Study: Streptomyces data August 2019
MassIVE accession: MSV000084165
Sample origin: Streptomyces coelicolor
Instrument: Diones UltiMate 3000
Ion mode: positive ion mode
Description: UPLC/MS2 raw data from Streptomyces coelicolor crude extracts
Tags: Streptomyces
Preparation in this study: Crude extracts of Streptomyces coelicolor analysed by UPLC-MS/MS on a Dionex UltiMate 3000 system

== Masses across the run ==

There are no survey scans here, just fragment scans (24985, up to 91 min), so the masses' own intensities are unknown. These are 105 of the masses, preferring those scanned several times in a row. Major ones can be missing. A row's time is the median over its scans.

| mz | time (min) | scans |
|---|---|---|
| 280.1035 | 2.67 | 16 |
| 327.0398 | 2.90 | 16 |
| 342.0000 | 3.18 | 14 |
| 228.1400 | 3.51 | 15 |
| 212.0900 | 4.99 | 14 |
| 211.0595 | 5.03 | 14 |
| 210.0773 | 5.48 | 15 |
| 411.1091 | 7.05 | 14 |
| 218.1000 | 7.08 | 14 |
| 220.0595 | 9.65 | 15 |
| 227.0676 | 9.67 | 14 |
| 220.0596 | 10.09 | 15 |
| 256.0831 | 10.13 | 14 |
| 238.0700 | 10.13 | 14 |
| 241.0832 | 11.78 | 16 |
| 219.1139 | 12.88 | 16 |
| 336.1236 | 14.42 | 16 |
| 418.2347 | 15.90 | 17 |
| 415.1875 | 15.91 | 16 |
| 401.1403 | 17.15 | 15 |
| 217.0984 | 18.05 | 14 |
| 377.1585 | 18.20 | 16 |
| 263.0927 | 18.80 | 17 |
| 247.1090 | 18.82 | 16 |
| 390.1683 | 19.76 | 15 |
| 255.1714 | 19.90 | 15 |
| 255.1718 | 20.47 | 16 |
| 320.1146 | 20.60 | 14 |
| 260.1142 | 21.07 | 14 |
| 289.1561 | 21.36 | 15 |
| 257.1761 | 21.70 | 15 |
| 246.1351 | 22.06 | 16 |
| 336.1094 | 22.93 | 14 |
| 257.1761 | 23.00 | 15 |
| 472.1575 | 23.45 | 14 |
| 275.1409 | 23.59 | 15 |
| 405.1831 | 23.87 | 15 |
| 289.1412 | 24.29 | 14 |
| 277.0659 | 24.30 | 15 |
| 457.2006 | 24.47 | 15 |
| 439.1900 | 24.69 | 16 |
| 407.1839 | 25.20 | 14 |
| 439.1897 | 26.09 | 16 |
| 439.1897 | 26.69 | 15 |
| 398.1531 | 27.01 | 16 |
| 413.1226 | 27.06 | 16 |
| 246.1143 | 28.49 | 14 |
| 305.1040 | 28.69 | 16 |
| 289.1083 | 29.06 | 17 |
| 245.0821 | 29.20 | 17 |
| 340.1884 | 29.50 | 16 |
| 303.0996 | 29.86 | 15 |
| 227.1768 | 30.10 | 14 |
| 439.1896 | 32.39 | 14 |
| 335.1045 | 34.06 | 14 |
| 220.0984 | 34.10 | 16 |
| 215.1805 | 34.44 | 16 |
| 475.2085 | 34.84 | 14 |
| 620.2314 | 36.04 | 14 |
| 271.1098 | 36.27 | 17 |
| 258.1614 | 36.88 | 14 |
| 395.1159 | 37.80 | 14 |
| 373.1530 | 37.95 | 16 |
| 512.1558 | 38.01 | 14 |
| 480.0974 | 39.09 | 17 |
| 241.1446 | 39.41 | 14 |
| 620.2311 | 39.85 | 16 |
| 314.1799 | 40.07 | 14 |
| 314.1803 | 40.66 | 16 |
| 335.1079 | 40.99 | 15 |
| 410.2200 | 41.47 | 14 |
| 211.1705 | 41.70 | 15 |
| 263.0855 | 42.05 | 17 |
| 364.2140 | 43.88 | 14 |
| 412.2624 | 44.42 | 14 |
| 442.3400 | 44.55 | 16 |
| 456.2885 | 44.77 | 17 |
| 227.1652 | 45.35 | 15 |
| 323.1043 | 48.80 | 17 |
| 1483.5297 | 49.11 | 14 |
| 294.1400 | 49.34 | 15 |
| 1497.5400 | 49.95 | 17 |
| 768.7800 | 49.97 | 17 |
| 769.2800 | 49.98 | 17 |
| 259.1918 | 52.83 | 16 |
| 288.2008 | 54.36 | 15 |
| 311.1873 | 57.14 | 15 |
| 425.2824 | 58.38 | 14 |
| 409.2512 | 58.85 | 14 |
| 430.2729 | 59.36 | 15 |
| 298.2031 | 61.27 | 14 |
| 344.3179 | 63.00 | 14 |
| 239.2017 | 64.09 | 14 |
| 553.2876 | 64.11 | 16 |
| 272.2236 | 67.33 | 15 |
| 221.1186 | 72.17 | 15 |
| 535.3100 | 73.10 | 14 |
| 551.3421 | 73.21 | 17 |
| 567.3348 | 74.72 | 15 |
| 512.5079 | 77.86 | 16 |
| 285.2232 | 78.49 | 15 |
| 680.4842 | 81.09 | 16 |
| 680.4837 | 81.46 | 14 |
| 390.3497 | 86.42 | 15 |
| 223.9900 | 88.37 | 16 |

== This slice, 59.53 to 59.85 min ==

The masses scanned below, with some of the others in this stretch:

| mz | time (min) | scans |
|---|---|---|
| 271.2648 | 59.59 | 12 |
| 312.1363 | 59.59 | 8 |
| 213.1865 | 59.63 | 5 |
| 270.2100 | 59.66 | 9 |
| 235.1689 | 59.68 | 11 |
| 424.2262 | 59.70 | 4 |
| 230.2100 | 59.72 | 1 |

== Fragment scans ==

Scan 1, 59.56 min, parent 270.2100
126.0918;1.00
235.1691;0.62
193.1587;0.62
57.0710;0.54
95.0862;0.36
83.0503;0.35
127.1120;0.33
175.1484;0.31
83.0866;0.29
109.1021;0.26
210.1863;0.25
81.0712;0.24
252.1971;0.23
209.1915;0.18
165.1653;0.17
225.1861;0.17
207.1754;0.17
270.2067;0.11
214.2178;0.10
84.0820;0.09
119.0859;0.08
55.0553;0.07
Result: Ion C15H28NO3+, likely [M+H]+ of C15H27NO3; structure open.
Fragment ions: 55.0553 C4H7+ | 57.0710 C4H9+ | 83.0503 C5H7O+ | 83.0866 C6H11+ | 84.0820 C5H10N+ | 95.0862 C7H11+ | 109.1021 C8H13+ | 119.0859 C9H11+ | 126.0918 C7H12NO+ | 127.1120 C8H15O+ | 175.1484 C13H19+ | 193.1587 C13H21O+ | 207.1754 C14H23O+ | 209.1915 C14H25O+ | 210.1863 C13H24NO+ | 214.2178 C13H28NO+ | 225.1861 C14H25O2+ | 235.1691 C15H23O2+ | 252.1971 C15H26NO2+ | 270.2067 precursor

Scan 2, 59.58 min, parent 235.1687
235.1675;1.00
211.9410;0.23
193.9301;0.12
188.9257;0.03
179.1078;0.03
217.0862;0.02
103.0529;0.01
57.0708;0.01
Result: The ion is C13H24NaO2+. This ion alone may not settle the call.

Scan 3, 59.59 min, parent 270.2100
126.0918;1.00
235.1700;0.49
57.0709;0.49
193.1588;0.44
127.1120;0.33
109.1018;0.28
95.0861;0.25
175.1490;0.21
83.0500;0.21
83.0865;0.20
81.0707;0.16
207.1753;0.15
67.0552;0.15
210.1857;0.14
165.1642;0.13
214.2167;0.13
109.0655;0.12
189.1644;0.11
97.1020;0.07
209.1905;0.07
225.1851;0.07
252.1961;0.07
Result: Ion C15H28NO3+, likely [M+H]+ of C15H27NO3; structure open.
Fragment ions: 57.0709 C4H9+ | 67.0552 C5H7+ | 81.0707 C6H9+ | 83.0500 C5H7O+ | 83.0865 C6H11+ | 95.0861 C7H11+ | 97.1020 C7H13+ | 109.0655 C7H9O+ | 109.1018 C8H13+ | 126.0918 C7H12NO+ | 127.1120 C8H15O+ | 165.1642 C12H21+ | 175.1490 C13H19+ | 189.1644 C14H21+ | 193.1588 C13H21O+ | 207.1753 C14H23O+ | 209.1905 C14H25O+ | 210.1857 C13H24NO+ | 214.2167 C13H28NO+ | 225.1851 C14H25O2+ | 235.1700 C15H23O2+ | 252.1961 C15H26NO2+

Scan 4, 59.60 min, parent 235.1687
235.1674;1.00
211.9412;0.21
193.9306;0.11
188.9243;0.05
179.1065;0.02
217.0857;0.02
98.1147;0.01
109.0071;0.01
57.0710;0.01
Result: The ion is C13H24NaO2+. This ion alone may not settle the call.

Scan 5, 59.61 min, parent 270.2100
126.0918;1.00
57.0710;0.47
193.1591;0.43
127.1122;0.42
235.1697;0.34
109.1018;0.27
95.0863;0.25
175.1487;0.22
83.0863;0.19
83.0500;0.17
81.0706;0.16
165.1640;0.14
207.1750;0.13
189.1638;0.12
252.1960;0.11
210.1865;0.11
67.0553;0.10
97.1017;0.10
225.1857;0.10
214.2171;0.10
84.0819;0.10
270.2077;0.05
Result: Ion C15H28NO3+, likely [M+H]+ of C15H27NO3; structure open.
Fragment ions: 57.0710 C4H9+ | 67.0553 C5H7+ | 81.0706 C6H9+ | 83.0500 C5H7O+ | 83.0863 C6H11+ | 84.0819 C5H10N+ | 95.0863 C7H11+ | 97.1017 C7H13+ | 109.1018 C8H13+ | 126.0918 C7H12NO+ | 127.1122 C8H15O+ | 165.1640 C12H21+ | 175.1487 C13H19+ | 189.1638 C14H21+ | 193.1591 C13H21O+ | 207.1750 C14H23O+ | 210.1865 C13H24NO+ | 214.2171 C13H28NO+ | 225.1857 C14H25O2+ | 235.1697 C15H23O2+ | 252.1960 C15H26NO2+ | 270.2077 precursor

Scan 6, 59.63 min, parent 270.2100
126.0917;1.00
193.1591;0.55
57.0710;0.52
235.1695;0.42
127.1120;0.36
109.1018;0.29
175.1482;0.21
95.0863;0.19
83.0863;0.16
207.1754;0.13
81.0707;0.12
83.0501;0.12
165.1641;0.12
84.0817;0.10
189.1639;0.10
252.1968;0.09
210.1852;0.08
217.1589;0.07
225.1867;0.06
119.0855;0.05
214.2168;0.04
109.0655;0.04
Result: Ion C15H28NO3+, likely [M+H]+ of C15H27NO3; structure open.
Fragment ions: 57.0710 C4H9+ | 81.0707 C6H9+ | 83.0501 C5H7O+ | 83.0863 C6H11+ | 84.0817 C5H10N+ | 95.0863 C7H11+ | 109.0655 C7H9O+ | 109.1018 C8H13+ | 119.0855 C9H11+ | 126.0917 C7H12NO+ | 127.1120 C8H15O+ | 165.1641 C12H21+ | 175.1482 C13H19+ | 189.1639 C14H21+ | 193.1591 C13H21O+ | 207.1754 C14H23O+ | 210.1852 C13H24NO+ | 214.2168 C13H28NO+ | 217.1589 C15H21O+ | 225.1867 C14H25O2+ | 235.1695 C15H23O2+ | 252.1968 C15H26NO2+

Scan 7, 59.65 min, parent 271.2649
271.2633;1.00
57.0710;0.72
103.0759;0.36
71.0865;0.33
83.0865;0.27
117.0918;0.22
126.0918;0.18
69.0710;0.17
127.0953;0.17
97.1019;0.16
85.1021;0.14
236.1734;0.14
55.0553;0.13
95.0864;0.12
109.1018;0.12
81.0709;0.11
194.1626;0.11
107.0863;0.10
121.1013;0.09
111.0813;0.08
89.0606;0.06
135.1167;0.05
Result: Ion C17H35O2+, likely [M+H]+ of C17H34O2; structure open.
Structure candidates for C17H34O2 [M+H]+, most likely first: Methyl hexadecanoate, CCCCCCCCCCCCCCCC(=O)OC (0.37) | other (0.63)
Fragment ions: 55.0553 C4H7+ | 57.0710 C4H9+ | 69.0710 C5H9+ | 71.0865 C5H11+ | 81.0709 C6H9+ | 83.0865 C6H11+ | 85.1021 C6H13+ | 95.0864 C7H11+ | 97.1019 C7H13+ | 103.0759 C5H11O2+ | 107.0863 C8H11+ | 109.1018 C8H13+ | 111.0813 C7H11O+ | 117.0918 C6H13O2+ | 121.1013 C9H13+ | 135.1167 C10H15+ | 271.2633 precursor

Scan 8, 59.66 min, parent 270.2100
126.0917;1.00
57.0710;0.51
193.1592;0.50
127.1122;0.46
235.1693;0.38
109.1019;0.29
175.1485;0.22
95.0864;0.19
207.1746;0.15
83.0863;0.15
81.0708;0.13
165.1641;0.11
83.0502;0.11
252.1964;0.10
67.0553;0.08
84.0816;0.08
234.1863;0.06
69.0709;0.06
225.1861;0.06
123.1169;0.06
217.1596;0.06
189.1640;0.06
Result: Ion C15H28NO3+, likely [M+H]+ of C15H27NO3; structure open.
Fragment ions: 57.0710 C4H9+ | 67.0553 C5H7+ | 69.0709 C5H9+ | 81.0708 C6H9+ | 83.0502 C5H7O+ | 83.0863 C6H11+ | 84.0816 C5H10N+ | 95.0864 C7H11+ | 109.1019 C8H13+ | 123.1169 C9H15+ | 126.0917 C7H12NO+ | 127.1122 C8H15O+ | 165.1641 C12H21+ | 175.1485 C13H19+ | 189.1640 C14H21+ | 193.1592 C13H21O+ | 207.1746 C14H23O+ | 217.1596 C15H21O+ | 225.1861 C14H25O2+ | 234.1863 C15H24NO+ | 235.1693 C15H23O2+ | 252.1964 C15H26NO2+

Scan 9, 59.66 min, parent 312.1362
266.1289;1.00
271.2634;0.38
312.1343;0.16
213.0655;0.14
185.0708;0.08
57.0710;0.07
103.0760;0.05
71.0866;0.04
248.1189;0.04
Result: Ion C17H18N3O3+, likely [M+H]+ of C17H17N3O3; structure open.
Fragment ions: 57.0710 C4H9+ | 103.0760 C5H11O2+ | 185.0708 C11H9N2O+ | 213.0655 C12H9N2O2+ | 266.1289 C16H16N3O+ | 312.1343 precursor

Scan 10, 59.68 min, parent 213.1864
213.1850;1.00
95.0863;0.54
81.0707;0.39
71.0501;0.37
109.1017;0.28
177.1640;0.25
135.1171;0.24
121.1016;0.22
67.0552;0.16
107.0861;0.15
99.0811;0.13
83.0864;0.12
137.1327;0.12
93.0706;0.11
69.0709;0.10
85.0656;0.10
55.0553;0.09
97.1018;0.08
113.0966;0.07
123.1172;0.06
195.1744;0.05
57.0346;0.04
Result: The ion is C13H25O2+.
Fragment ions: 55.0553 C4H7+ | 57.0346 C3H5O+ | 67.0552 C5H7+ | 69.0709 C5H9+ | 71.0501 C4H7O+ | 81.0707 C6H9+ | 83.0864 C6H11+ | 85.0656 C5H9O+ | 93.0706 C7H9+ | 95.0863 C7H11+ | 97.1018 C7H13+ | 99.0811 C6H11O+ | 107.0861 C8H11+ | 109.1017 C8H13+ | 113.0966 C7H13O+ | 123.1172 C9H15+ | 135.1171 C10H15+ | 137.1327 C10H17+ | 177.1640 C13H21+ | 195.1744 C13H23O+ | 213.1850 precursor

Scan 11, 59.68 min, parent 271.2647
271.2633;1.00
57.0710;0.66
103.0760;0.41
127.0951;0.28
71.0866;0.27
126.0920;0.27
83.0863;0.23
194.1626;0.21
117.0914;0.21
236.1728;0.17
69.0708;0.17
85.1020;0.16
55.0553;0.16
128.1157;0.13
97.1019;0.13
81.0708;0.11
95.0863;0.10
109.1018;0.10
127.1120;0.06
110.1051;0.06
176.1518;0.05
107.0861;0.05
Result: Ion C17H35O2+, likely [M+H]+ of C17H34O2; structure open. Class: Fatty Acyls.
Structure candidates for C17H34O2 [M+H]+, most likely first: Methyl hexadecanoate, CCCCCCCCCCCCCCCC(=O)OC (0.36) | other (0.64)
Fragment ions: 55.0553 C4H7+ | 57.0710 C4H9+ | 69.0708 C5H9+ | 71.0866 C5H11+ | 81.0708 C6H9+ | 83.0863 C6H11+ | 85.1020 C6H13+ | 95.0863 C7H11+ | 97.1019 C7H13+ | 103.0760 C5H11O2+ | 107.0861 C8H11+ | 109.1018 C8H13+ | 117.0914 C6H13O2+ | 127.1120 C8H15O+ | 271.2633 precursor

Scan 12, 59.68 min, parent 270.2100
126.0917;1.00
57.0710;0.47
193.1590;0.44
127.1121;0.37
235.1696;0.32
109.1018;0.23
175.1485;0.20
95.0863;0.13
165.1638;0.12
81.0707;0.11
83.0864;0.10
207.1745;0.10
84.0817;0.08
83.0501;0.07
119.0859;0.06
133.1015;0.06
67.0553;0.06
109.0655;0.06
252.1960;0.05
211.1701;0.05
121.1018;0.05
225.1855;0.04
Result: Ion C15H28NO3+, likely [M+H]+ of C15H27NO3; structure open.
Fragment ions: 57.0710 C4H9+ | 67.0553 C5H7+ | 81.0707 C6H9+ | 83.0501 C5H7O+ | 83.0864 C6H11+ | 84.0817 C5H10N+ | 95.0863 C7H11+ | 109.0655 C7H9O+ | 109.1018 C8H13+ | 119.0859 C9H11+ | 121.1018 C9H13+ | 126.0917 C7H12NO+ | 127.1121 C8H15O+ | 133.1015 C10H13+ | 165.1638 C12H21+ | 175.1485 C13H19+ | 193.1590 C13H21O+ | 207.1745 C14H23O+ | 211.1701 C13H23O2+ | 225.1855 C14H25O2+ | 235.1696 C15H23O2+ | 252.1960 C15H26NO2+

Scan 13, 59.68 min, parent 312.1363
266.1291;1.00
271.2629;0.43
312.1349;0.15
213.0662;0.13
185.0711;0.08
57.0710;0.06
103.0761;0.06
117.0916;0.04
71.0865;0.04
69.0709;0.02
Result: Ion C17H18N3O3+, likely [M+H]+ of C17H17N3O3; structure open.
Fragment ions: 57.0710 C4H9+ | 71.0865 C5H11+ | 103.0761 C5H11O2+ | 185.0711 C11H9N2O+ | 213.0662 C12H9N2O2+ | 266.1291 C16H16N3O+ | 312.1349 precursor

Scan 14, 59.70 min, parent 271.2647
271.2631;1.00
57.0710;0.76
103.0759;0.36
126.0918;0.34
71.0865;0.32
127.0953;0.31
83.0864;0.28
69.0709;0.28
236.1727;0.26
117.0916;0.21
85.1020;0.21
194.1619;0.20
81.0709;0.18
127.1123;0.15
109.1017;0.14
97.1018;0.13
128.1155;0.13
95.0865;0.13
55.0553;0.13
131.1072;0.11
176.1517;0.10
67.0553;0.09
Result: Ion C17H35O2+, likely [M+H]+ of C17H34O2; structure open. Class: Fatty Acyls.
Structure candidates for C17H34O2 [M+H]+, most likely first: Methyl hexadecanoate, CCCCCCCCCCCCCCCC(=O)OC (0.36) | other (0.64)
Fragment ions: 55.0553 C4H7+ | 57.0710 C4H9+ | 67.0553 C5H7+ | 69.0709 C5H9+ | 71.0865 C5H11+ | 81.0709 C6H9+ | 83.0864 C6H11+ | 85.1020 C6H13+ | 95.0865 C7H11+ | 97.1018 C7H13+ | 103.0759 C5H11O2+ | 109.1017 C8H13+ | 117.0916 C6H13O2+ | 127.1123 C8H15O+ | 131.1072 C7H15O2+ | 271.2631 precursor

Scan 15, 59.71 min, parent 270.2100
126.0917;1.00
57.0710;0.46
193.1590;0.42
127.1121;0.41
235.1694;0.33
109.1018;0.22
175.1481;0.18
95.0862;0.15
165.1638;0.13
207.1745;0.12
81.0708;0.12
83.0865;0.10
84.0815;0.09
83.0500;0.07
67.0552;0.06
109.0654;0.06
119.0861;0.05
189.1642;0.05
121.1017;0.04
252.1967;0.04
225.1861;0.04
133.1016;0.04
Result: Ion C15H28NO3+, likely [M+H]+ of C15H27NO3; structure open.
Fragment ions: 57.0710 C4H9+ | 67.0552 C5H7+ | 81.0708 C6H9+ | 83.0500 C5H7O+ | 83.0865 C6H11+ | 84.0815 C5H10N+ | 95.0862 C7H11+ | 109.0654 C7H9O+ | 109.1018 C8H13+ | 119.0861 C9H11+ | 121.1017 C9H13+ | 126.0917 C7H12NO+ | 127.1121 C8H15O+ | 133.1016 C10H13+ | 165.1638 C12H21+ | 175.1481 C13H19+ | 189.1642 C14H21+ | 193.1590 C13H21O+ | 207.1745 C14H23O+ | 225.1861 C14H25O2+ | 235.1694 C15H23O2+ | 252.1967 C15H26NO2+

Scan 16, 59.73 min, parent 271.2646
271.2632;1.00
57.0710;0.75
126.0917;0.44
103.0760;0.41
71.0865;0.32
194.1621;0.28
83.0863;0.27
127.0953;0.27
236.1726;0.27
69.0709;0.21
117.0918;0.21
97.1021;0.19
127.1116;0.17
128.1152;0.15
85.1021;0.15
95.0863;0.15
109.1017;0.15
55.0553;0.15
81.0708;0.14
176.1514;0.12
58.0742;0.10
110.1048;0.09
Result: Ion C17H35O2+, likely [M+H]+ of C17H34O2; structure open.
Structure candidates for C17H34O2 [M+H]+, most likely first: Methyl hexadecanoate, CCCCCCCCCCCCCCCC(=O)OC (0.36) | other (0.64)
Fragment ions: 55.0553 C4H7+ | 57.0710 C4H9+ | 69.0709 C5H9+ | 71.0865 C5H11+ | 81.0708 C6H9+ | 83.0863 C6H11+ | 85.1021 C6H13+ | 95.0863 C7H11+ | 97.1021 C7H13+ | 103.0760 C5H11O2+ | 109.1017 C8H13+ | 117.0918 C6H13O2+ | 127.1116 C8H15O+ | 271.2632 precursor

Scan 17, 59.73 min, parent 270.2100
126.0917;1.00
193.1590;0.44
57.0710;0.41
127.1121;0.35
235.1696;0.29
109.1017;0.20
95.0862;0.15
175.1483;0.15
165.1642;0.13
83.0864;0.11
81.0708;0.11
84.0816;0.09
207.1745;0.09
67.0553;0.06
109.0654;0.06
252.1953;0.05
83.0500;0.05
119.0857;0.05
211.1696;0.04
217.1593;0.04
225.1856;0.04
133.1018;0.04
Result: Ion C15H28NO3+, likely [M+H]+ of C15H27NO3; structure open.
Fragment ions: 57.0710 C4H9+ | 67.0553 C5H7+ | 81.0708 C6H9+ | 83.0500 C5H7O+ | 83.0864 C6H11+ | 84.0816 C5H10N+ | 95.0862 C7H11+ | 109.0654 C7H9O+ | 109.1017 C8H13+ | 119.0857 C9H11+ | 126.0917 C7H12NO+ | 127.1121 C8H15O+ | 165.1642 C12H21+ | 175.1483 C13H19+ | 193.1590 C13H21O+ | 207.1745 C14H23O+ | 211.1696 C13H23O2+ | 235.1696 C15H23O2+ | 252.1953 C15H26NO2+

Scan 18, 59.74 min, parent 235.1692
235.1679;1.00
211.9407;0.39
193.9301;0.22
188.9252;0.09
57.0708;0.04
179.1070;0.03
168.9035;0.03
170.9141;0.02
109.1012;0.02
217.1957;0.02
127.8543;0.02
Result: The ion is C13H24NaO2+. This ion alone may not settle the call.

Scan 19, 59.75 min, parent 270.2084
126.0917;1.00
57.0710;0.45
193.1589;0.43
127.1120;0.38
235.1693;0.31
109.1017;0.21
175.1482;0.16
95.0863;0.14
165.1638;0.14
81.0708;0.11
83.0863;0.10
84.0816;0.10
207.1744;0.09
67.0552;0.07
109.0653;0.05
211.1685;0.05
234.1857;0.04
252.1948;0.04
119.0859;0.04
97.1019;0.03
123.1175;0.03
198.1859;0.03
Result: Tentative composition C15H28NO3+.
Fragment ions: 57.0710 C4H9+ | 67.0552 C5H7+ | 81.0708 C6H9+ | 83.0863 C6H11+ | 84.0816 C5H10N+ | 95.0863 C7H11+ | 109.0653 C7H9O+ | 109.1017 C8H13+ | 126.0917 C7H12NO+ | 127.1120 C8H15O+ | 165.1638 C12H21+ | 175.1482 C13H19+ | 193.1589 C13H21O+ | 207.1744 C14H23O+ | 234.1857 C15H24NO+ | 235.1693 C15H23O2+

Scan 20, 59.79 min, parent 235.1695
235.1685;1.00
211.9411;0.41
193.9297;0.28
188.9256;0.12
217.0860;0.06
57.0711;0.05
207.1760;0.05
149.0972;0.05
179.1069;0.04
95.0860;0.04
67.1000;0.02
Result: Tentative composition C15H23O2+. May be an in-source fragment.

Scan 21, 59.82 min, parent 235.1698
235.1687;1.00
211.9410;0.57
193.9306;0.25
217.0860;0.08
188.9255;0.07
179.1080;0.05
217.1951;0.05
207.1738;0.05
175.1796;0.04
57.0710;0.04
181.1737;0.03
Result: Tentative composition C15H23O2+. May be an in-source fragment.

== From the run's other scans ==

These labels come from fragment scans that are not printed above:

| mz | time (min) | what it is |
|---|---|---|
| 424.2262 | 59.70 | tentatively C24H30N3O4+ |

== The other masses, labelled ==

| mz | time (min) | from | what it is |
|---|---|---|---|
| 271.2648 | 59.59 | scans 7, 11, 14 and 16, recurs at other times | probably C17H34O2 [M+H]+ (perhaps background, or a peak's tail) |
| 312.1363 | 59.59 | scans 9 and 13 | probably C17H17N3O3 [M+H]+ |
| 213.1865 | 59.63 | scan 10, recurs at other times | C13H25O2+ (perhaps background, or a peak's tail) |
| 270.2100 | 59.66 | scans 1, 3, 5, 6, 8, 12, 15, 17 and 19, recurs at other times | probably C15H27NO3 [M+H]+ (perhaps background, or a peak's tail) |
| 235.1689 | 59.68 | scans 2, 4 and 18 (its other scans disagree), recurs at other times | probably C13H24NaO2+ (perhaps background, or a peak's tail) |
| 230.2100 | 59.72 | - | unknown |